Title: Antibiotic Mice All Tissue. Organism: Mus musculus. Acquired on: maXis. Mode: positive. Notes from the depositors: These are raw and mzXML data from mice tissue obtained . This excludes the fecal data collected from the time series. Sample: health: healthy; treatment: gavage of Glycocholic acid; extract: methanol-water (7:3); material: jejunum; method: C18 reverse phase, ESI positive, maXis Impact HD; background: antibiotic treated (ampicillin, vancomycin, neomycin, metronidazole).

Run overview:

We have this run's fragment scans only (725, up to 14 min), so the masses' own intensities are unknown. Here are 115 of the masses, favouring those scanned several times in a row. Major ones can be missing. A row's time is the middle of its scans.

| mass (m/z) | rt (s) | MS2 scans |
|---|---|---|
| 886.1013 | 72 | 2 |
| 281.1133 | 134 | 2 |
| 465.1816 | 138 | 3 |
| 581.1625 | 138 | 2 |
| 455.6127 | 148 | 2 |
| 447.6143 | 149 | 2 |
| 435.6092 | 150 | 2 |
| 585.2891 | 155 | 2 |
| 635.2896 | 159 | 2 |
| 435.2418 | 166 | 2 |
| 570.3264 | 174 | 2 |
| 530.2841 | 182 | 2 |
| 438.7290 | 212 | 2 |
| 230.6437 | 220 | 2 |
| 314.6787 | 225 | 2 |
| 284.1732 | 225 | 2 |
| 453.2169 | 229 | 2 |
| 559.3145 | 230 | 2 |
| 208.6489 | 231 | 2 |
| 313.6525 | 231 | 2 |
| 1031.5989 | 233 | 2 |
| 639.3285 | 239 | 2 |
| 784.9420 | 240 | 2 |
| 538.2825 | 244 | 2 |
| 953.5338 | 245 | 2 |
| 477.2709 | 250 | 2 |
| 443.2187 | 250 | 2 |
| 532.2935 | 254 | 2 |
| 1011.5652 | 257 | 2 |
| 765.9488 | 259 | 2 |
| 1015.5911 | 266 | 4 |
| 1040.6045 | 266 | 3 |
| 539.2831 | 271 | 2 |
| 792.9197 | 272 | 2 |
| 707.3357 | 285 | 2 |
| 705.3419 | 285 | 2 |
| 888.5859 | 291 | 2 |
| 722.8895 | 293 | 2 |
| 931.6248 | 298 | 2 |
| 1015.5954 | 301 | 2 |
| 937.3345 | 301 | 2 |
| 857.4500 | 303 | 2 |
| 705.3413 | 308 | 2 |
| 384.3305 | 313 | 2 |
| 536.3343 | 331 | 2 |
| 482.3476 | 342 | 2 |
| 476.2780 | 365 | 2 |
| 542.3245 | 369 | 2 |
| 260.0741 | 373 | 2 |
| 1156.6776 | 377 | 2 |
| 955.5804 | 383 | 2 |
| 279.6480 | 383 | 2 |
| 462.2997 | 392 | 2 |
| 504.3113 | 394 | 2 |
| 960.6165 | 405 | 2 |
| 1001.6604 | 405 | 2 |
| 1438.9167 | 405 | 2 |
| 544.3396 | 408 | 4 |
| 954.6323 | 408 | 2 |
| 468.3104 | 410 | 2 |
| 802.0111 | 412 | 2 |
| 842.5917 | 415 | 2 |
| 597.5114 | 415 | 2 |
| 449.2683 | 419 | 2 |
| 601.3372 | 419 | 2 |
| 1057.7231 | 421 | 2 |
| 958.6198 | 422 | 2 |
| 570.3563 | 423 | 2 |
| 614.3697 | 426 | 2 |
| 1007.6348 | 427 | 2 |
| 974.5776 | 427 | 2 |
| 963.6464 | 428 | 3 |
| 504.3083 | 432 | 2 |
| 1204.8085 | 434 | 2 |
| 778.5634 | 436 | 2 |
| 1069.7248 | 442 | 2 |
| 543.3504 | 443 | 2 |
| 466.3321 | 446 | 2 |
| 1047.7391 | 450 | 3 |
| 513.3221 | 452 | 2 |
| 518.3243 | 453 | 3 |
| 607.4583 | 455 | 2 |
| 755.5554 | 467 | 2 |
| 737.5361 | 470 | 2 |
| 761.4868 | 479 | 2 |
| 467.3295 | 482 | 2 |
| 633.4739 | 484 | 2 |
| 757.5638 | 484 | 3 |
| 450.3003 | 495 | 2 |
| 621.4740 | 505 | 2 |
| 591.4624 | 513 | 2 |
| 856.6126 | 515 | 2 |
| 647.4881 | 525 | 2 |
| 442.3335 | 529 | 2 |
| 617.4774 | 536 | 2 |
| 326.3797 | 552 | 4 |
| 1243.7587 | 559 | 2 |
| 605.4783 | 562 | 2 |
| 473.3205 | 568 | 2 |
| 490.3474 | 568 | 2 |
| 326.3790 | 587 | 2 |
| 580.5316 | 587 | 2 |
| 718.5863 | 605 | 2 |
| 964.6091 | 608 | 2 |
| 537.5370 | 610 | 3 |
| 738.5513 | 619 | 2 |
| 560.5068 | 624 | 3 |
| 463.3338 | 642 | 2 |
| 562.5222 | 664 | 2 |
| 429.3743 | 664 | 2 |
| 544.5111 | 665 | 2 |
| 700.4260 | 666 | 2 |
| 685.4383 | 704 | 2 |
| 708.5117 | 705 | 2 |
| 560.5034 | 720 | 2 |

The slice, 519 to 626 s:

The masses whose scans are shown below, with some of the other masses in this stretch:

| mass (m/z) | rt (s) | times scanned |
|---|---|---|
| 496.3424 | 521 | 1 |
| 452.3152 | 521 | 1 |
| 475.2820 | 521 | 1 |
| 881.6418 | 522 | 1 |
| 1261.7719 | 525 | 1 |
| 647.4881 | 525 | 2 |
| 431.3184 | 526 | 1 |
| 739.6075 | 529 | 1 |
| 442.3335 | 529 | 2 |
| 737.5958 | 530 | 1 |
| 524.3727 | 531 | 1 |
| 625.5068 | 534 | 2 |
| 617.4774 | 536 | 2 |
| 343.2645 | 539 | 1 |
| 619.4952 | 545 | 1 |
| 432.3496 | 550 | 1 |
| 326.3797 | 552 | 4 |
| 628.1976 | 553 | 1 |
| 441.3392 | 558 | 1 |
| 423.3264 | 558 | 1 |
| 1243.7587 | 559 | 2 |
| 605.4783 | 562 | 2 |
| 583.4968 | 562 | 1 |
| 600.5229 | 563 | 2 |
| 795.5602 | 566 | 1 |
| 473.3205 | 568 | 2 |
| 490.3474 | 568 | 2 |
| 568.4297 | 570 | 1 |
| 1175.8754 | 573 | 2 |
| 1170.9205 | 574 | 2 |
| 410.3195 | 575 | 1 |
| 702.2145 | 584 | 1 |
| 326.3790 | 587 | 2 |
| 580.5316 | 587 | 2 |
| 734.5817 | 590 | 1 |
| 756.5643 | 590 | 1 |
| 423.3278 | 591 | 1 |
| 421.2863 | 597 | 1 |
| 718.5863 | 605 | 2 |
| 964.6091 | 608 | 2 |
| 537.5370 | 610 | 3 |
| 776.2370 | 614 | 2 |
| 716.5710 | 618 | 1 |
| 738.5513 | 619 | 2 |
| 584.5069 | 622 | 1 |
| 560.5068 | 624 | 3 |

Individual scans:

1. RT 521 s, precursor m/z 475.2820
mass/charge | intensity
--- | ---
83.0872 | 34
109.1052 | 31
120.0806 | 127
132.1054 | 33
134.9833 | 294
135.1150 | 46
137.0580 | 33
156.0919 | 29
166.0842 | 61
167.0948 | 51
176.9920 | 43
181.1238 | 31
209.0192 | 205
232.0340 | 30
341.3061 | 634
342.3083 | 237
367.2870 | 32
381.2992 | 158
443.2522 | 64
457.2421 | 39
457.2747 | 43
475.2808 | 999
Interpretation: Ion C22H45NaO7P+; neutral C22H45O7P, RDBE 1; structure open.
Assigned peaks:
m/z 475.2808 C22H45NaO7P+ (precursor)
m/z 457.2747 C22H43NaO6P+ (loss of H2O)
m/z 443.2522 C21H41NaO6P+ (loss of CH4O)
m/z 381.2992 C21H42NaO4+ (loss of CH3O3P)
m/z 341.3061 C21H41O3+ (loss of CH4NaO4P)
m/z 209.0192 C4H11NaO6P+
m/z 181.1238 C11H17O2+
m/z 176.9920 C3H7NaO5P+
m/z 137.0580 C6H10NaO2+
m/z 83.0872 C6H11+

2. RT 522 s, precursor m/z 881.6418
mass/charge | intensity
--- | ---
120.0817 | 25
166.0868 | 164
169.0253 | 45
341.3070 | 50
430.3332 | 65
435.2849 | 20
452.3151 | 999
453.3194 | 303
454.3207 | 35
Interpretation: Tentative composition C54H86N2NaO6+. Another ion of the same compound would help confirm this. (p = 0.64).
Assigned peaks:
m/z 341.3070 C21H41O3+
m/z 166.0868 C9H12NO2+

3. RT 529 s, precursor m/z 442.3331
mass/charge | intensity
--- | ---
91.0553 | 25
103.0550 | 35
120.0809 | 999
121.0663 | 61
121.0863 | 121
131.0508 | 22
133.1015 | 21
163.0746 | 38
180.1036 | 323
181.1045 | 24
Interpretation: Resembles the [M+H]+ spectrum of FA 18:2 amide of phenylalanine (m/z 428.3159); the precursor differs by +CH2. Likely C28H43NO3, observed as [M+H]+. Reads as one more CH2 (methylated form or homolog).
Assigned peaks:
m/z 180.1036 C10H14NO2+
m/z 163.0746 C10H11O2+
m/z 133.1015 C10H13+
m/z 131.0508 C9H7O+
m/z 121.0663 C8H9O+
m/z 120.0809 C8H10N+
m/z 103.0550 C8H7+
m/z 91.0553 C7H7+

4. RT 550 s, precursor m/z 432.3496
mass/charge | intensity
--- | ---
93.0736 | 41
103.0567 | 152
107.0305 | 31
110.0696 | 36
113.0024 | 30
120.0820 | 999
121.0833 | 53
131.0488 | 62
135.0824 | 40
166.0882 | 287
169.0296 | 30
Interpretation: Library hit: C(CCCCC)CCCCCCCCCCCC(=O)NC(Cc1ccccc1)C(=O)O; C27H45NO3; [M+H]+. Branching and double-bond position are not determined by this spectrum.
Assigned peaks:
m/z 166.0882 C9H12NO2+
m/z 131.0488 C9H7O+
m/z 120.0820 C8H10N+

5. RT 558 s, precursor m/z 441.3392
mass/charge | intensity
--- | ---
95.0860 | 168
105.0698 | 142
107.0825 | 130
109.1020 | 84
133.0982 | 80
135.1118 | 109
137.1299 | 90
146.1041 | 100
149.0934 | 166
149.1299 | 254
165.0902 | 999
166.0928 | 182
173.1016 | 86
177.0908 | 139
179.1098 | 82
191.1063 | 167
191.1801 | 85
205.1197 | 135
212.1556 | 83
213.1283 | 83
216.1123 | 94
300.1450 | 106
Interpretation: Composition C29H45O3+; not identified further. (p = 0.94).
Assigned peaks:
m/z 213.1283 C15H17O+
m/z 191.1801 C14H23+
m/z 191.1063 C12H15O2+
m/z 177.0908 C11H13O2+
m/z 165.0902 C10H13O2+
m/z 109.1020 C8H13+
m/z 105.0698 C8H9+
m/z 95.0860 C7H11+
Possible structures for C29H44O3 [M+H]+ (probability):
Vatiquinone, CC(C)=CCCC(C)=CCCC(C)=CCCC(C)(O)CCC1=C(C)C(=O)C(C)=C(C)C1=O 0.27
13'-hydroxy-alpha-tocotrienol, CC(=CCCC(C)=CCCC(C)=CCCC1(C)CCc2c(C)c(O)c(C)c(C)c2O1)CO 0.06
other 0.67

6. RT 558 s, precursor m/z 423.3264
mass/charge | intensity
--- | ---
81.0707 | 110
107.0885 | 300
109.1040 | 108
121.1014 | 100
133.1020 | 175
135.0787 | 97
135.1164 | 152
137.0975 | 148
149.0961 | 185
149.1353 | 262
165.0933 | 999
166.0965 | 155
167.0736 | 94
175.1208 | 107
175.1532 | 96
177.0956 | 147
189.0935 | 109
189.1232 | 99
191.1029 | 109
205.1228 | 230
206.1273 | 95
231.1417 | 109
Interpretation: Likely formula C27H44O2 ([M+Na]+, ion C27H44NaO2+). Another ion of the same compound would help confirm this. (p = 0.81).
Assigned peaks:
m/z 191.1029 C10H16NaO2+
m/z 189.0935 C12H13O2+
m/z 165.0933 C10H13O2+
m/z 149.0961 C10H13O+
m/z 137.0975 C9H13O+
m/z 135.0787 C7H12NaO+
m/z 133.1020 C10H13+
m/z 121.1014 C9H13+
m/z 81.0707 C6H9+

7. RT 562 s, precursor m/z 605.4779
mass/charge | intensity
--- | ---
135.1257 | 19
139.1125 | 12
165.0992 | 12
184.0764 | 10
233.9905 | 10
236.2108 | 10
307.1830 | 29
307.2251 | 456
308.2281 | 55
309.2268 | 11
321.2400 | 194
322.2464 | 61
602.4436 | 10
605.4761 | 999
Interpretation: Likely formula C35H66O6 ([M+Na]+, ion C35H66NaO6+). Another ion of the same compound would help confirm this. (p = 0.71)

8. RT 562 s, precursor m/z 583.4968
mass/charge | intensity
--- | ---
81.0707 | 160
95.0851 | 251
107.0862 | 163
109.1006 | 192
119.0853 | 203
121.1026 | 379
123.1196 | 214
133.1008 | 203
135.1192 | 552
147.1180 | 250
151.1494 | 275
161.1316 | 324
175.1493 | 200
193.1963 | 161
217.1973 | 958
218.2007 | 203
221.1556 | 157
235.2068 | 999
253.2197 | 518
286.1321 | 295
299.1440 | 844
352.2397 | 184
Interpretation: Comes out with scan 7, and the two masses fit one molecule, C35H66O6, as [M+Na]+ there and [M+H]+ here. Without that clue: Small ions: 151.1494 C11H19+, 121.1026 C9H13+, 81.0707 C6H9+. No confident formula. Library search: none.

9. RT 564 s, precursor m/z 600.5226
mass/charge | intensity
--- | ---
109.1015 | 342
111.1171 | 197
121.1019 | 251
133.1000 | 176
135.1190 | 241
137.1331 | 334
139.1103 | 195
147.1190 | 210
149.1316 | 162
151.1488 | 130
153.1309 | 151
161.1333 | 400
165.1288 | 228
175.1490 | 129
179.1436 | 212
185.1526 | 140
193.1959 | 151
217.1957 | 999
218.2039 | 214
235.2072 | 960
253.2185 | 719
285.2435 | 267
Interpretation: Comes out with scan 7, and the two masses fit one molecule, C35H66O6, as [M+Na]+ there and [M+NH4]+ here. So this ion is probably C35H70NO6+.
Assigned peaks:
m/z 285.2435 C17H33O3+
m/z 253.2185 C16H29O2+
m/z 235.2072 C16H27O+
m/z 217.1957 C16H25+
m/z 193.1959 C14H25+
m/z 185.1526 C11H21O2+
m/z 179.1436 C12H19O+
m/z 175.1490 C13H19+
m/z 165.1288 C11H17O+
m/z 161.1333 C12H17+
m/z 151.1488 C11H19+
m/z 149.1316 C11H17+
m/z 147.1190 C11H15+
m/z 137.1331 C10H17+
m/z 135.1190 C10H15+
m/z 133.1000 C10H13+
m/z 121.1019 C9H13+
m/z 111.1171 C8H15+
m/z 109.1015 C8H13+

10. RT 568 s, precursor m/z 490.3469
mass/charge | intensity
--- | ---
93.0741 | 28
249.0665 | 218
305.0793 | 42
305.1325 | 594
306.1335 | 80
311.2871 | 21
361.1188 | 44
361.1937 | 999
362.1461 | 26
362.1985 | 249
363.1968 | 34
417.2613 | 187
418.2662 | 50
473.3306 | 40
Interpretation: Tentative composition C29H49NO3P+. (p = 0.52).
Assigned peaks:
m/z 417.2613 C25H38O3P+ (loss of C4H11N)
m/z 361.1937 C21H30O3P+ (loss of C8H19N)
m/z 305.1325 C17H22O3P+ (loss of C12H27N)
m/z 249.0665 C13H14O3P+
Possible structures for C29H45O3P [M+NH4]+ (probability):
CC(C)(C)c1ccc(OP(C)(=O)Oc2ccc(C(C)(C)C)cc2C(C)(C)C)c(C(C)(C)C)c1 0.24
bis(2,4-ditert-butylphenyl) methyl phosphite, COP(Oc1ccc(C(C)(C)C)cc1C(C)(C)C)Oc1ccc(C(C)(C)C)cc1C(C)(C)C 0.07
other 0.69

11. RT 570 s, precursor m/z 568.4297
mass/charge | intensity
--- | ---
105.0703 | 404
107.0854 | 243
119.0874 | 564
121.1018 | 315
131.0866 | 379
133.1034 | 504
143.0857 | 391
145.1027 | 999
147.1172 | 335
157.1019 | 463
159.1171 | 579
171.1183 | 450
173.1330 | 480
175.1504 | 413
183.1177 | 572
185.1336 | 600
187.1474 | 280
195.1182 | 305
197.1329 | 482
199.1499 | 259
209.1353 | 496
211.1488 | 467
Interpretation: Small ions: 131.0866 C10H11+. No confident formula. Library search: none.

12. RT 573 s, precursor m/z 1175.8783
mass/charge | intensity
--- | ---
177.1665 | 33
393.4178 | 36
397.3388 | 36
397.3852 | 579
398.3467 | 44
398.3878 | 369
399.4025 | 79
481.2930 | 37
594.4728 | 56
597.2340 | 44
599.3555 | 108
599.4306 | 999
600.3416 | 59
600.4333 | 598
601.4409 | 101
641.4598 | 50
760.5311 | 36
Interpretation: Tentative composition C70H120NaO12+. Much of the strong signal is not assigned to this ion.

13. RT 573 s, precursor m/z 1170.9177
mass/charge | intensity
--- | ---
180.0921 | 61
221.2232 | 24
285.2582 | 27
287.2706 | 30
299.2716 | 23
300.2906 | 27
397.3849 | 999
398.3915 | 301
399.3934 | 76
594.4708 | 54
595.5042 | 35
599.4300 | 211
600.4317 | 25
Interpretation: Tentative composition C70H124NO12+. Another ion of the same compound would help confirm this. (p = 0.74).
Assigned peaks:
m/z 397.3849 C29H49+

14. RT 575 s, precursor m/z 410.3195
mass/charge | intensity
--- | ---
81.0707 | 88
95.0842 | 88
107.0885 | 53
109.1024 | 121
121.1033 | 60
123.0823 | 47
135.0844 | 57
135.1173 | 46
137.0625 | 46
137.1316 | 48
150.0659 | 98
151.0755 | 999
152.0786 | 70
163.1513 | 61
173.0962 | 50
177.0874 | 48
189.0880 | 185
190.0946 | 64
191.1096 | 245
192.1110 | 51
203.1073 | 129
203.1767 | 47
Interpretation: Small ions: 121.1033 C9H13+, 109.1024 C8H13+, 81.0707 C6H9+. No confident formula. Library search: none.

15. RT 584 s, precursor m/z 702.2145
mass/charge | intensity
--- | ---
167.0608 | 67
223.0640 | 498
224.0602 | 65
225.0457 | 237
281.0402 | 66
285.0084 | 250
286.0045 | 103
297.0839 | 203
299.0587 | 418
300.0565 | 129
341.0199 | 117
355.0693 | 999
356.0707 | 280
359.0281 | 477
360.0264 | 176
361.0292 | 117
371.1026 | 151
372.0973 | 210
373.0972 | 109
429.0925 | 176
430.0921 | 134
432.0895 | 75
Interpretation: Likely siloxane background ion. (p = 0.95)

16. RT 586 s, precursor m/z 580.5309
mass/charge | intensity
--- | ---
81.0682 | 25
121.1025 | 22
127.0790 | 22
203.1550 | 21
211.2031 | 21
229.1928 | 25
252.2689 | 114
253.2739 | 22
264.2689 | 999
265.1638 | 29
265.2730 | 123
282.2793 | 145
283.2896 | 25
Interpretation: No confident formula. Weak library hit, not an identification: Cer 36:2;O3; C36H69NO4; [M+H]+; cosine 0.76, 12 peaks.

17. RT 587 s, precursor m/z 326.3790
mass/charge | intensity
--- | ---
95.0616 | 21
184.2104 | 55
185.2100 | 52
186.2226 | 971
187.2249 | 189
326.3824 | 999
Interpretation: Composition C22H48N+; not identified further. This scan alone may not settle the call. (p = 0.98).
Assigned peaks:
m/z 326.3824 C22H48N+ (precursor)
m/z 186.2226 C12H28N+ (loss of C10H20)

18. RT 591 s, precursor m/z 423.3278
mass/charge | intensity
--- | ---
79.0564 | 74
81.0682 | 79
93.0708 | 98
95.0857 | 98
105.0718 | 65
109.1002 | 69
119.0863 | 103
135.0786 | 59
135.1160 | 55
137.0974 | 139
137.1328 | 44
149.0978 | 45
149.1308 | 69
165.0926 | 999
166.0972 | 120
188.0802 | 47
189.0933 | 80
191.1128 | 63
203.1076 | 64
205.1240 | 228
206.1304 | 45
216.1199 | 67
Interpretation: Tentative composition C29H43O2+. (p = 0.69). Likely class: Prenol lipids.
Assigned peaks:
m/z 205.1240 C13H17O2+
m/z 203.1076 C13H15O2+
m/z 189.0933 C12H13O2+
m/z 165.0926 C10H13O2+
m/z 149.0978 C10H13O+
m/z 137.1328 C10H17+
m/z 137.0974 C9H13O+
m/z 135.1160 C10H15+
m/z 119.0863 C9H11+
m/z 109.1002 C8H13+
m/z 105.0718 C8H9+
m/z 95.0857 C7H11+
m/z 93.0708 C7H9+
Possible structures (probability):
Vatiquinone, CC(C)=CCCC(C)=CCCC(C)=CCCC(C)(O)CCC1=C(C)C(=O)C(C)=C(C)C1=O as [M+H-H2O]+ 0.07
CC(C=CC1C(C)CCCC1(C)C)=CC=CC1(C)CCc2c(C)c(O)c(C)c(C)c2O1 as [M+H]+ 0.06
CC(C)=CCCC(C)=CCCC(C)=CC=CC1(C)CCc2c(C)c(O)c(C)c(C)c2O1 as [M+H]+ (in silico) 0.04
other 0.83

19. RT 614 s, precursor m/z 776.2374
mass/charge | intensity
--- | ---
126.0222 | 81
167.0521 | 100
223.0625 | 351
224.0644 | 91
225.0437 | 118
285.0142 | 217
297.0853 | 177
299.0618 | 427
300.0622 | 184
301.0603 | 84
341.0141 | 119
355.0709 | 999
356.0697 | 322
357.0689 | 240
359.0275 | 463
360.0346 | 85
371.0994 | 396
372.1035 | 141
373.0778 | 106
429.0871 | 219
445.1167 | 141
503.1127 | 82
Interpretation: Likely siloxane background ion. (p = 0.95)

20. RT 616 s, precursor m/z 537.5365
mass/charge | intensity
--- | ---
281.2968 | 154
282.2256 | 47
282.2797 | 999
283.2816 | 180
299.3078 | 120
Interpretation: [M+H]+ of C34H68N2O2; a weak lead is N-[2-(hexadecanoylamino)ethyl]hexadecanamide, CCCCCCCCCCCCCCCC(=O)NCCNC(=O)CCCCCCCCCCCCCCC or something close to it. (p = 0.67). Likely class: Fatty Acyls.
Assigned peaks:
m/z 299.3078 C18H39N2O+
m/z 282.2797 C18H36NO+
m/z 281.2968 C18H37N2+

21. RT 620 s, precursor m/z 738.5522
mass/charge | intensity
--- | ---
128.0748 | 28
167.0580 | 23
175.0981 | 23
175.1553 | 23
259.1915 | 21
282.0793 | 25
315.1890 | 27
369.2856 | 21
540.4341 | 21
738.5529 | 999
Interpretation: A weak lead: PC O-34:5, C42H76NO7P, [M+H]+. This scan alone may not settle the call. (p = 0.66).
Assigned peaks:
m/z 738.5529 C42H77NO7P+ (precursor)
m/z 259.1915 C14H27O4+
m/z 175.0981 C8H15O4+

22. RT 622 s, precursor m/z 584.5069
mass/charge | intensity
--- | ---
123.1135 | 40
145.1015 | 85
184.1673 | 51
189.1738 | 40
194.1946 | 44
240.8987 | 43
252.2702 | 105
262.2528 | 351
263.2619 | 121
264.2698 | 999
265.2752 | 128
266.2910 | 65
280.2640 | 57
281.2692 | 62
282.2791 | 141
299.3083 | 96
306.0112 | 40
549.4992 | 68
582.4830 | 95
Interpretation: Tentative composition C38H66NO3+. (p = 0.80).
Assigned peaks:
m/z 282.2791 C18H36NO+
m/z 280.2640 C18H34NO+
m/z 264.2698 C18H34N+
m/z 262.2528 C18H32N+
m/z 252.2702 C17H34N+
m/z 145.1015 C11H13+

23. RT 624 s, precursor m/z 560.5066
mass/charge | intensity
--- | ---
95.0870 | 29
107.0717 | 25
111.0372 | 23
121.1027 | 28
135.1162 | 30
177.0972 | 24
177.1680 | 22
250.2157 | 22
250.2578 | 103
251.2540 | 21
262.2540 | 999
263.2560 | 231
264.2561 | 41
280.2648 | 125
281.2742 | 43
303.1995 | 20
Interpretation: Likely formula C36H65NO3 ([M+H]+, ion C36H66NO3+). (p = 0.96).
Assigned peaks:
m/z 280.2648 C18H34NO+
m/z 262.2540 C18H32N+

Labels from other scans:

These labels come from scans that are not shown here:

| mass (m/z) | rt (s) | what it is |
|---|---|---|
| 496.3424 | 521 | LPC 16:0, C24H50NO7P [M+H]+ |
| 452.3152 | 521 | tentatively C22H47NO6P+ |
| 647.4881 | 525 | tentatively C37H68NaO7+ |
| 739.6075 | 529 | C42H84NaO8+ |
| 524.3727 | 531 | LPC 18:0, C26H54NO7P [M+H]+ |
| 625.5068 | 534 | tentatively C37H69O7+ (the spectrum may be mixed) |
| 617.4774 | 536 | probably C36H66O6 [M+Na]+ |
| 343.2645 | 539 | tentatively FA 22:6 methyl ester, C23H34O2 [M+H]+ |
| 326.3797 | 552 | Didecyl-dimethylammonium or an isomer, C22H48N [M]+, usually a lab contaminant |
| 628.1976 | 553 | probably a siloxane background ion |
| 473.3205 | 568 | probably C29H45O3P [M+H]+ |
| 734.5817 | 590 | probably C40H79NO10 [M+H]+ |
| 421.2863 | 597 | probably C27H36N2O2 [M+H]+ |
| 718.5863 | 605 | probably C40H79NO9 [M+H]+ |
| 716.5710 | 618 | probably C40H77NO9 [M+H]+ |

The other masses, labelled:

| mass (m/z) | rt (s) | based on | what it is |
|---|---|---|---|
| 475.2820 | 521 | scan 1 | C22H45NaO7P+ |
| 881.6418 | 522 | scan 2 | tentatively C54H86N2NaO6+ |
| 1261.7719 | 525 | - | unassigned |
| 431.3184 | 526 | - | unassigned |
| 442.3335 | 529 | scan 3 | probably C28H43NO3 [M+H]+ |
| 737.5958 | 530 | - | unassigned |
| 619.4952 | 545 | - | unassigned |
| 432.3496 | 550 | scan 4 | putatively CCCCCCCCCCCCCCCCCC(=O)NC(Cc1ccccc1)C(=O)O or an isomer, C27H45NO3 [M+H]+ |
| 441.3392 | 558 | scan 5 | C29H45O3+ |
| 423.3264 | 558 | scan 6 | probably C27H44O2 [M+Na]+ |
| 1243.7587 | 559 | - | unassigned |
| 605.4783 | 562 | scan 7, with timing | probably [M+Na]+ of the molecule that gives 600.5229 (C35H66O6) |
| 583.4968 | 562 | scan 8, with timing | probably [M+H]+ of the molecule that gives 600.5229 (C35H66O6) |
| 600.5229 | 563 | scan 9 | probably C35H66O6 [M+NH4]+ |
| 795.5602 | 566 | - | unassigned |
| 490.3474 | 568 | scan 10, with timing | probably [M+NH4]+ of the molecule that gives 473.3205 (C29H45O3P) |
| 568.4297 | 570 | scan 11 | unassigned |
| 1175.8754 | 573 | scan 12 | tentatively C70H120NaO12+ (the spectrum may be mixed) |
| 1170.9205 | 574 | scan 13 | tentatively C70H124NO12+ |
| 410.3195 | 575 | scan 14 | unassigned |
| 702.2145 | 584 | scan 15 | probably a siloxane background ion |
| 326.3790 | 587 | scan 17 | probably C22H48N+ |
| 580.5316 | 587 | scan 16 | unassigned |
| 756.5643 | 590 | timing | probably [M+Na]+ of the molecule that gives 734.5817 (C40H79NO10) |
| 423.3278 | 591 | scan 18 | tentatively C29H43O2+ |
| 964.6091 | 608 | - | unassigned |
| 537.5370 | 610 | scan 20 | tentatively N-[2-(hexadecanoylamino)ethyl]hexadecanamide or an isomer, C34H68N2O2 [M+H]+, usually a lab contaminant |
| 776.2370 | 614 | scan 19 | probably a siloxane background ion |
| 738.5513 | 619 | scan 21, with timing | tentatively PC O-34:5, C42H76NO7P [M+H]+, though it may just be [M+Na]+ of the molecule that gives 716.5710 (C40H77NO9) |
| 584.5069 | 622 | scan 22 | tentatively C38H66NO3+ |
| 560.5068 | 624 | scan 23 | probably C36H65NO3 [M+H]+ |

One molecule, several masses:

- At 563 s, 3 masses probably come from one molecule, C35H66O6: 600.5229 [M+NH4]+, 583.4968 [M+H]+ and 605.4783 [M+Na]+.
- At 568 s, 2 masses probably come from one molecule, C29H45O3P: 473.3205 [M+H]+ and 490.3474 [M+NH4]+.
- At 590 s, 2 masses probably come from one molecule, C40H79NO10: 734.5817 [M+H]+ and 756.5643 [M+Na]+.